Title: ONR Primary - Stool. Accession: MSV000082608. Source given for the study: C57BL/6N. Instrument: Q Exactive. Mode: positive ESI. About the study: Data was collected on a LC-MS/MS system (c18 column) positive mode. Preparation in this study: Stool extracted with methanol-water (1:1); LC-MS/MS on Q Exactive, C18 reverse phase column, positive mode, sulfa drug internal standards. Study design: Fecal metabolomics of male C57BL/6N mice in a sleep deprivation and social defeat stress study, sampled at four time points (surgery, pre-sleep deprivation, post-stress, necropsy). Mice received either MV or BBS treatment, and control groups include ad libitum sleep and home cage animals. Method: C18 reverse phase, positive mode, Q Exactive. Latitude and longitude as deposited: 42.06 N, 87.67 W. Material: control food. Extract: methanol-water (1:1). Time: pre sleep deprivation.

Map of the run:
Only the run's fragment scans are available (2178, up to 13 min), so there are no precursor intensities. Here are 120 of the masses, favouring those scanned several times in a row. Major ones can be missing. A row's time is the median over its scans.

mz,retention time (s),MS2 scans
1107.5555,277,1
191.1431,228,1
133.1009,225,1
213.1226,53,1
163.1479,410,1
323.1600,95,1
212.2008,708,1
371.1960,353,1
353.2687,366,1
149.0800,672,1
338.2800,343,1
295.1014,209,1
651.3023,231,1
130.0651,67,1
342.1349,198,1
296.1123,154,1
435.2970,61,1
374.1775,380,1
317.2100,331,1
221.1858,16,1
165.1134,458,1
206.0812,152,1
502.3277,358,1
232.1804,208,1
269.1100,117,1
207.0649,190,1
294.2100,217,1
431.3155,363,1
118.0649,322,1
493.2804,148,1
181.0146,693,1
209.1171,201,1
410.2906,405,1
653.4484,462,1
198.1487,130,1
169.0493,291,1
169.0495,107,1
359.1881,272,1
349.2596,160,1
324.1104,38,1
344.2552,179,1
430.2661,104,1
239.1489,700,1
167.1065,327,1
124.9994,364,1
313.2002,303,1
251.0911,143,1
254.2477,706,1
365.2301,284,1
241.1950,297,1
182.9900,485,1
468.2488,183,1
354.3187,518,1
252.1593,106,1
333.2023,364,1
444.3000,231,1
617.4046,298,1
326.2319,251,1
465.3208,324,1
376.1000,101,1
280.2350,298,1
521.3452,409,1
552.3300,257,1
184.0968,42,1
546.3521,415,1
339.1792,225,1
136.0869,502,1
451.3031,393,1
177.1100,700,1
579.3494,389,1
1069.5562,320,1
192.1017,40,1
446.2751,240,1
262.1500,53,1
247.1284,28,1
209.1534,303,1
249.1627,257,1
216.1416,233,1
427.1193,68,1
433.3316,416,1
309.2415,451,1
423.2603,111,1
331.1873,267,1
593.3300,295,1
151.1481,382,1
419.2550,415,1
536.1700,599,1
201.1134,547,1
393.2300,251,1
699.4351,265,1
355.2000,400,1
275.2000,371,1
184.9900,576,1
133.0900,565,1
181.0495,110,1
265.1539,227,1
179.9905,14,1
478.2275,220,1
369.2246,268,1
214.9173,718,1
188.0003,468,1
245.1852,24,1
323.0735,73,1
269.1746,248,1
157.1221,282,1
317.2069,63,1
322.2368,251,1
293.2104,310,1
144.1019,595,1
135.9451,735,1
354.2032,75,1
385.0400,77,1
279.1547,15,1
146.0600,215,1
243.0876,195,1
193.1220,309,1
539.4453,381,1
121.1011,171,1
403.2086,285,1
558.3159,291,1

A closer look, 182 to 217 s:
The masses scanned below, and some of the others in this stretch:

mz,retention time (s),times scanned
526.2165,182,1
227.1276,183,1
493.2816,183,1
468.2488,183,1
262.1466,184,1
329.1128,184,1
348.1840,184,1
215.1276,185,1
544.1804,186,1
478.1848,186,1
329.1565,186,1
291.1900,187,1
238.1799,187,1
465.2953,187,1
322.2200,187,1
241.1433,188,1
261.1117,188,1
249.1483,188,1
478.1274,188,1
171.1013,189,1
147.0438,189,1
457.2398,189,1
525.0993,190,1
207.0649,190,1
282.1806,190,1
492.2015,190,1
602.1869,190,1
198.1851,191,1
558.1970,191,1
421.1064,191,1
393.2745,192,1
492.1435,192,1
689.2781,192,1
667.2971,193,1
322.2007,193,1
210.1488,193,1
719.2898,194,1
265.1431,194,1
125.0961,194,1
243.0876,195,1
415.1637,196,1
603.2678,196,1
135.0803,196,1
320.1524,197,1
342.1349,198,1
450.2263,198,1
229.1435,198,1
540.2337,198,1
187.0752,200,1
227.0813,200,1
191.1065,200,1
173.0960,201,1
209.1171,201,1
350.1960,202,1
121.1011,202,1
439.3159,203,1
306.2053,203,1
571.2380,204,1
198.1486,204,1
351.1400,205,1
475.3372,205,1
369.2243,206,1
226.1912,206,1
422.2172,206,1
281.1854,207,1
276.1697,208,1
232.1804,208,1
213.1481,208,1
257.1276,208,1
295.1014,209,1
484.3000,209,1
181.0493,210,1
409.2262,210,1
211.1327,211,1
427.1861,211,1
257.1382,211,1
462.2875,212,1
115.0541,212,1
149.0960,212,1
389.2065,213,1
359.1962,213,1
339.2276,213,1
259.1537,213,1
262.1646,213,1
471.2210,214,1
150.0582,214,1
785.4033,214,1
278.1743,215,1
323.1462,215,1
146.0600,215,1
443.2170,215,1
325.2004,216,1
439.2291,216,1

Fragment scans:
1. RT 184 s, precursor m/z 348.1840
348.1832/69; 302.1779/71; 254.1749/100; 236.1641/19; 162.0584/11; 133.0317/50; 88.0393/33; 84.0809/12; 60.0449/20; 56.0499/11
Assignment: Peaks explained: 302.1779 C15H28NO3S+, 254.1749 C14H24NO3+, 133.0317 C5H9O2S+. Likely formula C16H29NO5S ([M+H]+, ion C16H30NO5S+). Class: Carboxylic acids and derivatives.
Possible structures for C16H29NO5S [M+H]+ (probability): CSCCC(NC(=O)CCCCCCCCCC(=O)O)C(=O)O (in silico): 0.14 | none of these: 0.86

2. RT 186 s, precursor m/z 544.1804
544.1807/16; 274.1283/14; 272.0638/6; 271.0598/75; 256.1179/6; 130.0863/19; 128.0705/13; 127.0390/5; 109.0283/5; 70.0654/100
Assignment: Ion formula C27H30NO11+; adduct and structure open.

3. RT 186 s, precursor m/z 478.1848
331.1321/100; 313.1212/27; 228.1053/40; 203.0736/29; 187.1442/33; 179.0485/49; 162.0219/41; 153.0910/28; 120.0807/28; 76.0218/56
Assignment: Likely formula C19H31N3O9S ([M+H]+, ion C19H32N3O9S+). Class: Carboxylic acids and derivatives.
Possible structures for C19H31N3O9S [M+H]+ (probability): CCCCCC(=O)C(CC(=O)O)SCC(NC(=O)CCC(N)C(=O)O)C(=O)NCC(=O)O (in silico): 0.05 | NC(CCC(=O)NC(CSC1CC(=O)OC1CCCCCO)C(=O)NCC(=O)O)C(=O)O (in silico): 0.04 | CCCCCC(=O)CC(SCC(NC(=O)CCC(N)C(=O)O)C(=O)NCC(=O)O)C(=O)O (in silico): 0.03 | none of these: 0.88

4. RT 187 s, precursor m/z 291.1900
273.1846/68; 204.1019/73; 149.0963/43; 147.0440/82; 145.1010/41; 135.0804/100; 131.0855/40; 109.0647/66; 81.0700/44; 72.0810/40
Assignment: Low-mass fragments fit 145.1010 C11H13+, 131.0855 C10H11+, 81.0700 C6H9+, 72.0810 C4H10N+. No formula scored well. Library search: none.

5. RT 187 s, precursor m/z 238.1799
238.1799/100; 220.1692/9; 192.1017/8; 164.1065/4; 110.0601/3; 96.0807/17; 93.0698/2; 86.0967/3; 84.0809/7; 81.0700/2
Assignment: Ion formula C14H24NO2+; adduct and structure open.

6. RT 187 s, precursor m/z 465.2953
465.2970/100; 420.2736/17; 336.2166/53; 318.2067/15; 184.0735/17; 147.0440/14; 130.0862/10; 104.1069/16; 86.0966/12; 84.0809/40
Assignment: Neutral losses: CH3NO to 420.2736. Low-mass fragments fit 130.0862 C6H12NO2+, 104.1069 C5H14NO+, 86.0966 C5H12N+, 84.0809 C5H10N+. Commonly read as 104.1069 (choline), 84.0809 (lysine or pipecolate immonium), though other structures fit. Candidate ion formulas, none certain: C25H41N2O6+, score 0.72. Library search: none.

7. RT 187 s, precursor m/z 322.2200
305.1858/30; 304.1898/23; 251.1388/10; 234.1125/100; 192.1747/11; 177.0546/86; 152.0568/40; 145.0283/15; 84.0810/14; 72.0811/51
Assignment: Low-mass fragments fit 84.0810 C5H10N+, 72.0811 C4H10N+. No formula scored well. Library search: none.

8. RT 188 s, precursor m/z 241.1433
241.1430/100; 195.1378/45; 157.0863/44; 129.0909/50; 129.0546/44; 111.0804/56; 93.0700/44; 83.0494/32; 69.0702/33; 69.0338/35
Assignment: Neutral losses: CH2O2 to 195.1378. Low-mass fragments fit 157.0863 C8H13O3+, 129.0909 C7H13O2+, 129.0546 C6H9O3+, 111.0804 C7H11O+, 93.0700 C7H9+. No formula scored well. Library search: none.

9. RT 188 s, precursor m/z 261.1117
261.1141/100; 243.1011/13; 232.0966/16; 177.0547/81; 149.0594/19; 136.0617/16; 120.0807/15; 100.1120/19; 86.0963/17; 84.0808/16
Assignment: Neutral losses: H2O to 243.1011. Low-mass fragments fit 120.0807 C8H10N+, 100.1120 C6H14N+, 86.0963 C5H12N+, 84.0808 C5H10N+. Commonly read as 120.0807 (phenylalanine immonium), 86.0963 (leucine or isoleucine immonium), 84.0808 (lysine or pipecolate immonium), though other structures fit. No formula scored well. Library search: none.

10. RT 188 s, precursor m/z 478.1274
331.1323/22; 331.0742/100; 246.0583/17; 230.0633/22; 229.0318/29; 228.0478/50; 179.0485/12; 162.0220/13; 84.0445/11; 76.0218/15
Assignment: [M+H]+ of C21H23N3O8S; a weak lead is CC1=C(SCC(NC(=O)CCC(N)C(=O)O)C(=O)NCC(=O)O)C(=O)c2ccccc2C1=O or something close to it. Class: Carboxylic acids and derivatives. This scan alone may not settle the call.
Possible structures for C21H23N3O8S [M+H]+ (probability): CC1=C(SCC(NC(=O)CCC(N)C(=O)O)C(=O)NCC(=O)O)C(=O)c2ccccc2C1=O: 0.30 | CC1=C(SCC(NC(=O)C(N)CCC(=O)O)C(=O)NCC(=O)O)C(=O)c2ccccc2C1=O: 0.10 | none of these: 0.60

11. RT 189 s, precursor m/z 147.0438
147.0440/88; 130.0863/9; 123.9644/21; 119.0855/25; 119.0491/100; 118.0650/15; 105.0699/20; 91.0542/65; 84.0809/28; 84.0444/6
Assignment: Neutral losses: CO to 119.0491. Low-mass fragments fit 91.0542 C7H7+, 84.0809 C5H10N+, 84.0444 C4H6NO+. Commonly read as 91.0542 (benzyl or tropylium), 84.0809 (lysine or pipecolate immonium), though other structures fit. No formula scored well. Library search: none.

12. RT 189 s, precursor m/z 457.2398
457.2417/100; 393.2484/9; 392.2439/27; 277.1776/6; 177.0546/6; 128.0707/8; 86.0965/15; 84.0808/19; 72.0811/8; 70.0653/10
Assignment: Neutral losses: C6H12O6 to 277.1776. Low-mass fragments fit 128.0707 C6H10NO2+, 86.0965 C5H12N+, 84.0808 C5H10N+, 72.0811 C4H10N+, 70.0653 C4H8N+. Commonly read as 86.0965 (leucine or isoleucine immonium), 84.0808 (lysine or pipecolate immonium), 70.0653 (proline immonium), though other structures fit. No formula scored well. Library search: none.

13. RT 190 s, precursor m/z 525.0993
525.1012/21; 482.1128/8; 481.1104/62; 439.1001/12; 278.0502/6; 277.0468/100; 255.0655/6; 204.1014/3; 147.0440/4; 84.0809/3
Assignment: Neutral losses: CO2 to 481.1104, C3H2O3 to 439.1001. [M+Na]+ of C24H22O12; probably Malonyldaidzin, O=C(O)CC(=O)OCC1OC(Oc2ccc3c(=O)c(-c4ccc(O)cc4)coc3c2)C(O)C(O)C1O or a near isomer.
Possible structures for C24H22O12 [M+Na]+ (probability): Malonyldaidzin, O=C(O)CC(=O)OCC1OC(Oc2ccc3c(=O)c(-c4ccc(O)cc4)coc3c2)C(O)C(O)C1O: 0.43 | O=C(O)CC(=O)OCC1OC(Oc2cc(O)c3c(=O)c(-c4ccccc4)coc3c2)C(O)C(O)C1O: 0.07 | none of these: 0.50

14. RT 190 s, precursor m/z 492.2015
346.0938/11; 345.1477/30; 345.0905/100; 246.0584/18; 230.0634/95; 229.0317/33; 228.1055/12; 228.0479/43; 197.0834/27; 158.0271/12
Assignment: Best ion formula, uncertain: C20H34N3O9S+. This scan alone may not settle the call.

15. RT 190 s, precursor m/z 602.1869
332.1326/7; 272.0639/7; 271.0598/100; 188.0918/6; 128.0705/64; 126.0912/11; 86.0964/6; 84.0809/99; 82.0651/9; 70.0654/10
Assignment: Candidate ion formulas, none certain: C29H32NO13+, score 0.66. Under C29H32NO13+: peaks explained: 332.1326 C14H22NO8+, 271.0598 C15H11O5+, 188.0918 C8H14NO4+. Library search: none.

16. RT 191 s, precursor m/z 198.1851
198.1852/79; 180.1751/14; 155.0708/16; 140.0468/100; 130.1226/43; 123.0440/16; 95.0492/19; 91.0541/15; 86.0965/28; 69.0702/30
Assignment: Neutral losses: H2O to 180.1751, C5H8 to 130.1226. Best ion formula, uncertain: C12H24NO+.

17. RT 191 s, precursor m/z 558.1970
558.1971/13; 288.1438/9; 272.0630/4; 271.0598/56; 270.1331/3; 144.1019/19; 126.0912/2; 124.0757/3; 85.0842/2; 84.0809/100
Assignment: Candidate ion formulas, none certain: C28H32NO11+, score 0.73. Under C28H32NO11+: assigned ions: 288.1438 C13H22NO6+, 271.0598 C15H11O5+. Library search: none.

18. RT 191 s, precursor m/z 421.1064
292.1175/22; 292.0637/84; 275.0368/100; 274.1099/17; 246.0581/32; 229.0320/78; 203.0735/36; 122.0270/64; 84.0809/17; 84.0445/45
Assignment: Neutral losses: C5H7NO3 to 292.0637. Assigned product ions: 292.0637 C14H14NO4S+, 275.0368 C14H11O4S+, 229.0320 C13H9O2S+, 122.0270 C3H8NO2S+. Likely formula C19H20N2O7S ([M+H]+, ion C19H21N2O7S+). Class: Carboxylic acids and derivatives.
Possible structures for C19H20N2O7S [M+H]+ (probability): CC1=C(SCC(NC(=O)CCC(N)C(=O)O)C(=O)O)C(=O)c2ccccc2C1=O (in silico): 0.15 | NC(CCC(=O)SCC(N=Cc1cc(O)c2ccccc2c1O)C(=O)O)C(=O)O (in silico): 0.03 | NC(CCC(=O)NC(CSCC1=CC(=O)c2ccccc2C1=O)C(=O)O)C(=O)O (in silico): 0.03 | none of these: 0.79

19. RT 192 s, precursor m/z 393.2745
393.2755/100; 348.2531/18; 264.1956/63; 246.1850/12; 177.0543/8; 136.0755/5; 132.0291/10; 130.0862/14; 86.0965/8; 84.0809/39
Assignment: Neutral losses: CH3NO to 348.2531. Candidate ion formulas, none certain: C22H37N2O4+, score 0.73. If right, neutral C22H36N2O4, [M+H]+. Under C22H37N2O4+: peaks explained: 348.2531 C21H34NO3+, 264.1956 C16H26NO2+, 130.0862 C6H12NO2+, 84.0809 C5H10N+. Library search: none.

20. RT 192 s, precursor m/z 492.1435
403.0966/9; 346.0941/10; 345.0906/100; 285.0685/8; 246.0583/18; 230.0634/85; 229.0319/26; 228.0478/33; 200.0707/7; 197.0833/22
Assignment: Candidate ion formulas, none certain: C22H26N3O8S+, score 0.11. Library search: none.

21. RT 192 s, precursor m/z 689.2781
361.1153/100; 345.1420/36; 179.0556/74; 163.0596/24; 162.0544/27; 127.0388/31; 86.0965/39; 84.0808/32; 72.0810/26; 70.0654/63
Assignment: Best ion formula, uncertain: C34H42N4NaO10+. Another ion of the same compound would help confirm this.

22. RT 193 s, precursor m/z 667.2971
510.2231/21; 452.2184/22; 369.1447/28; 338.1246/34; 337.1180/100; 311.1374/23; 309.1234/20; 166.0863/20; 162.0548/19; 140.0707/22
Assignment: Fragment formulas: 452.2184 C25H30N3O5+, 369.1447 C20H21N2O5+, 337.1180 C19H17N2O4+. Best ion formula, uncertain: C34H43N4O10+.

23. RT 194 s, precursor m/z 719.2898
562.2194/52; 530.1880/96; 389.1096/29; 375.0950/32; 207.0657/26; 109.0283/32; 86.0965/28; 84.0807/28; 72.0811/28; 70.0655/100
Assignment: Low-mass fragments fit 109.0283 C6H5O2+, 86.0965 C5H12N+, 84.0807 C5H10N+, 72.0811 C4H10N+, 70.0655 C4H8N+. Commonly read as 86.0965 (leucine or isoleucine immonium), 84.0807 (lysine or pipecolate immonium), 70.0655 (proline immonium), though other structures fit. No formula scored well. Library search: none.

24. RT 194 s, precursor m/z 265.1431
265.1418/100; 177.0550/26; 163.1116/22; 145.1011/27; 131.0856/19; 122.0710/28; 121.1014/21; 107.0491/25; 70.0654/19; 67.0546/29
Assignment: Low-mass fragments fit 163.1116 C11H15O+, 145.1011 C11H13+, 122.0710 C6H8N3+, 107.0491 C7H7O+, 67.0546 C5H7+. No formula scored well. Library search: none.

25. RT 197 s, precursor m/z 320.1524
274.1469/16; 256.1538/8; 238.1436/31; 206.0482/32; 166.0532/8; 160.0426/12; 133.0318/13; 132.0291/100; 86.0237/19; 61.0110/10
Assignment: Likely formula C14H25NO5S ([M+H]+, ion C14H26NO5S+). Class: Carboxylic acids and derivatives.
Possible structures for C14H25NO5S [M+H]+ (probability): CCCCCC(=O)CC(NC(CCSC)C(=O)O)C(=O)O (in silico): 0.17 | none of these: 0.83

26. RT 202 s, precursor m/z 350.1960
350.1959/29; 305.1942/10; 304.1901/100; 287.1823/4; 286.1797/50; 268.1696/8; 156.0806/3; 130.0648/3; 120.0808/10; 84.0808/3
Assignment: Assigned product ions: 304.1901 C18H26NO3+, 286.1797 C18H24NO2+. Likely formula C19H27NO5 ([M+H]+, ion C19H28NO5+). Class: Carboxylic acids and derivatives.

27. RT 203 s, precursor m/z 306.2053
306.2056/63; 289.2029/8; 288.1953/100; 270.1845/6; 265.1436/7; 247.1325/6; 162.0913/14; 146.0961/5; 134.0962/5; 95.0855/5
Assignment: Ion formula C18H28NO3+; adduct and structure open.

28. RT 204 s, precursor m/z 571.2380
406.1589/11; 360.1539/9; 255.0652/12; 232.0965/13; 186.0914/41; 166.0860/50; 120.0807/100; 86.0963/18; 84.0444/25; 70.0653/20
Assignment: Likely formula C28H34N4O9 ([M+H]+, ion C28H35N4O9+). Class: Carboxylic acids and derivatives.

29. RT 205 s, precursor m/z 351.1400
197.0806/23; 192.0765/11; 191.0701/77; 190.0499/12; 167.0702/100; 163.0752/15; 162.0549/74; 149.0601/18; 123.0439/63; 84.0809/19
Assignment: Low-mass fragments fit 123.0439 C7H7O2+, 84.0809 C5H10N+. Commonly read as 84.0809 (lysine or pipecolate immonium), though other structures fit. No formula scored well. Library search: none.

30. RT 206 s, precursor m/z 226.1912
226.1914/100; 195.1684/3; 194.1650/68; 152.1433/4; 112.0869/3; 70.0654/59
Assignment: Likely formula C12H23N3O ([M+H]+, ion C12H24N3O+).

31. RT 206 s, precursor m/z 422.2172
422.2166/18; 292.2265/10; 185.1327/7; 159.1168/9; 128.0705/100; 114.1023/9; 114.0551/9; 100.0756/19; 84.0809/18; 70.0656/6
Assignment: Peaks explained: 292.2265 C18H30NO2+, 159.1168 C12H15+, 128.0705 C6H10NO2+, 114.0551 C5H8NO2+, 100.0756 C5H10NO+, 84.0809 C5H10N+. Ion formula C22H32NO7+; adduct and structure open.

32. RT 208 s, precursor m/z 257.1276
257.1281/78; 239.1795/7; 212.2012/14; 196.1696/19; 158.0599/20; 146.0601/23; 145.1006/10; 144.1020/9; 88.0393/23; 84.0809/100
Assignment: Peaks explained: 158.0599 C10H8NO+, 146.0601 C9H8NO+, 88.0393 C3H6NO2+, 84.0809 C5H10N+. Ion formula C15H17N2O2+; adduct and structure open.

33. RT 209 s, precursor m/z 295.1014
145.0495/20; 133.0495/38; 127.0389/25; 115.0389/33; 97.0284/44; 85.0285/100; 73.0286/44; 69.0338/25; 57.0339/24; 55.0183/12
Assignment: Ion formula C11H19O9+; adduct and structure open.
Possible structures for C11H20O10 [M+H-H2O]+ (probability): Vicianose, OC1COC(OCC2OC(O)C(O)C(O)C2O)C(O)C1O: 0.15 | O=CC(O)C(O)C(O)COC1OC(CO)C(O)C(O)C1O: 0.03 | none of these: 0.82

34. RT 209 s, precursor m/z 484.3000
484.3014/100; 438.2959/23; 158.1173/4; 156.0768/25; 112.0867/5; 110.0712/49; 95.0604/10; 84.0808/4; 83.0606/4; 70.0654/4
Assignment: Peaks explained: 438.2959 C23H40N3O5+, 156.0768 C6H10N3O2+, 110.0712 C5H8N3+. Likely formula C24H41N3O7 ([M+H]+, ion C24H42N3O7+). Class: Carboxylic acids and derivatives.

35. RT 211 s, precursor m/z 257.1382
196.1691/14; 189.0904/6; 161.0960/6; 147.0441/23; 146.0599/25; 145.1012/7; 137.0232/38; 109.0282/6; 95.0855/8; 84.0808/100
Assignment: Low-mass fragments fit 109.0282 C6H5O2+, 95.0855 C7H11+, 84.0808 C5H10N+. Commonly read as 84.0808 (lysine or pipecolate immonium), though other structures fit. No formula scored well. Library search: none.

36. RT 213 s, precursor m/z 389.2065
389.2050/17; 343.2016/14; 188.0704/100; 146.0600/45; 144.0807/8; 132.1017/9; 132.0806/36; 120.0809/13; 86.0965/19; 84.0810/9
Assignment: Level 3: related to the [M+H]+ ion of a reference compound, CCC(C)C(NC(Cc1c[nH]c2ccccc12)C(=O)O)C(=O)O, with +C4H6O (+70.0419 Da). (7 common, 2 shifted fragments) Ion C21H29N2O5+, neutral C21H28N2O5. Treat the relationship as a lead only.

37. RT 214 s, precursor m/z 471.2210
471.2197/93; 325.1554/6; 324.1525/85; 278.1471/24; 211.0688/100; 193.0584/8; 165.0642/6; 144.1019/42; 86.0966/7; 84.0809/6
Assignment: Likely formula C22H32N4O6 ([M+Na]+, ion C22H32N4NaO6+).

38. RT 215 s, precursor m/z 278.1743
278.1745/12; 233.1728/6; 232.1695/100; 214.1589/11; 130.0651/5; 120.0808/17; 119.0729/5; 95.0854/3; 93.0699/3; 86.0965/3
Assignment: Fragment formulas: 232.1695 C15H22NO+, 214.1589 C15H20N+, 130.0651 C9H8N+, 120.0808 C8H10N+. Likely formula C16H23NO3 ([M+H]+, ion C16H24NO3+). Class: Carboxylic acids and derivatives.
Possible structures for C16H23NO3 [M+H]+ (probability): CCCCCC(=O)CNC(Cc1ccccc1)C(=O)O (in silico): 0.18 | none of these: 0.82

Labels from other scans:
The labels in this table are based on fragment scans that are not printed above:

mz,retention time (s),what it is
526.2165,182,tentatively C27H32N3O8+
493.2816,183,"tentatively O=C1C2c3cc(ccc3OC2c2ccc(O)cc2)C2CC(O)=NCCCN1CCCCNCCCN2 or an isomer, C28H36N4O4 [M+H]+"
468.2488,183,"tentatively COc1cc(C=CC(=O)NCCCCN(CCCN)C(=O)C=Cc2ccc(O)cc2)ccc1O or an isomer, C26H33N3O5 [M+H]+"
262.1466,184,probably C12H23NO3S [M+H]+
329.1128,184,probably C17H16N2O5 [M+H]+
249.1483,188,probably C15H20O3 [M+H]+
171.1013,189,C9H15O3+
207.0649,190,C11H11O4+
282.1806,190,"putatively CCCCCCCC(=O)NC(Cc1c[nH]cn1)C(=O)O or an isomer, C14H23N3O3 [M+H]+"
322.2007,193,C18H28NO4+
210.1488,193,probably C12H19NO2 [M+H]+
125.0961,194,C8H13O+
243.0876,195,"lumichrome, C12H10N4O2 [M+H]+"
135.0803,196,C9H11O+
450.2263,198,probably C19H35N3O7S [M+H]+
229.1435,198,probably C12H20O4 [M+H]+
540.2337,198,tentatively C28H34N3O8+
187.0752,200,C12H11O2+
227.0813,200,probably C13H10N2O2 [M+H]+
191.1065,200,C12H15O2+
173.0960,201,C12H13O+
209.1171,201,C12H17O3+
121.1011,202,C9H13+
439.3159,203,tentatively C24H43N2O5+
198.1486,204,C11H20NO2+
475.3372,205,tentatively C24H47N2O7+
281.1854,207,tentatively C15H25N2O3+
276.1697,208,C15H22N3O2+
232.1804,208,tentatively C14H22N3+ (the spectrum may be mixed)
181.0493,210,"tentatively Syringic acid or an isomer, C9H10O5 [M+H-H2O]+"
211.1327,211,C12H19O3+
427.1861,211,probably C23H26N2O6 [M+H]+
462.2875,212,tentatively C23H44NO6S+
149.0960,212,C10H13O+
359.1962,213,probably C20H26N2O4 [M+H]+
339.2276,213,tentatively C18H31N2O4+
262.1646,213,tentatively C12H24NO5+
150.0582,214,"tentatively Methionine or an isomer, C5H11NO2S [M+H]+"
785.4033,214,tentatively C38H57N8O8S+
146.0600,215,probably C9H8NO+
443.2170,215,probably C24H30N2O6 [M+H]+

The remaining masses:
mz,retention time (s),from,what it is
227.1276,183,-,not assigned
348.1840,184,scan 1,probably C16H29NO5S [M+H]+
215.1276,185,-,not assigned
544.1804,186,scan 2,C27H30NO11+
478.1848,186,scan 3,probably C19H31N3O9S [M+H]+
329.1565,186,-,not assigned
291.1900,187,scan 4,not assigned
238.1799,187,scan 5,C14H24NO2+
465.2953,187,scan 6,not assigned
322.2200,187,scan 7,not assigned
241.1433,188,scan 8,not assigned
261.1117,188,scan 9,not assigned
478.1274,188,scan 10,"tentatively CC1=C(SCC(NC(=O)CCC(N)C(=O)O)C(=O)NCC(=O)O)C(=O)c2ccccc2C1=O or an isomer, C21H23N3O8S [M+H]+"
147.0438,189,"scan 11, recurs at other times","not assigned (perhaps background, or a peak's tail)"
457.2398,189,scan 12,not assigned
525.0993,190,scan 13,"likely Malonyldaidzin or an isomer, C24H22O12 [M+Na]+"
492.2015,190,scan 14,tentatively C20H34N3O9S+
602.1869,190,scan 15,not assigned
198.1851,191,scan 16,tentatively C12H24NO+
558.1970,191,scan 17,not assigned
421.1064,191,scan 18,probably C19H20N2O7S [M+H]+
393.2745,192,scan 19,not assigned
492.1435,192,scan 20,not assigned
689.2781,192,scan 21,tentatively C34H42N4NaO10+
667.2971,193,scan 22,tentatively C34H43N4O10+
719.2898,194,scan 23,not assigned
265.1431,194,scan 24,not assigned
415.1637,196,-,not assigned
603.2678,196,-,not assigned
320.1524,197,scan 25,probably C14H25NO5S [M+H]+
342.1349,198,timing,probably [M+Na]+ of the molecule that gives 320.1524 (C14H25NO5S)
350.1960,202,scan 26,probably C19H27NO5 [M+H]+
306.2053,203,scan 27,C18H28NO3+
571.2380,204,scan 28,probably C28H34N4O9 [M+H]+
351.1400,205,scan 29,not assigned
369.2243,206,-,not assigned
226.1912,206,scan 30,probably C12H23N3O [M+H]+
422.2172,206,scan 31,C22H32NO7+
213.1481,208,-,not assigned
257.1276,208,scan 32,C15H17N2O2+
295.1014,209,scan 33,C11H19O9+
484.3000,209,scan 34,probably C24H41N3O7 [M+H]+
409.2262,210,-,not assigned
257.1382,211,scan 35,not assigned
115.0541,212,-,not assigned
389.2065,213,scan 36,probably C21H28N2O5 [M+H]+
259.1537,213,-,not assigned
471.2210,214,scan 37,probably C22H32N4O6 [M+Na]+
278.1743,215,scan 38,probably C16H23NO3 [M+H]+
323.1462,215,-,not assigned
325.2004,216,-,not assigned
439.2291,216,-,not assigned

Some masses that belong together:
- At 197 s, 2 masses probably come from one molecule, C14H25NO5S: 320.1524 [M+H]+ and 342.1349 [M+Na]+.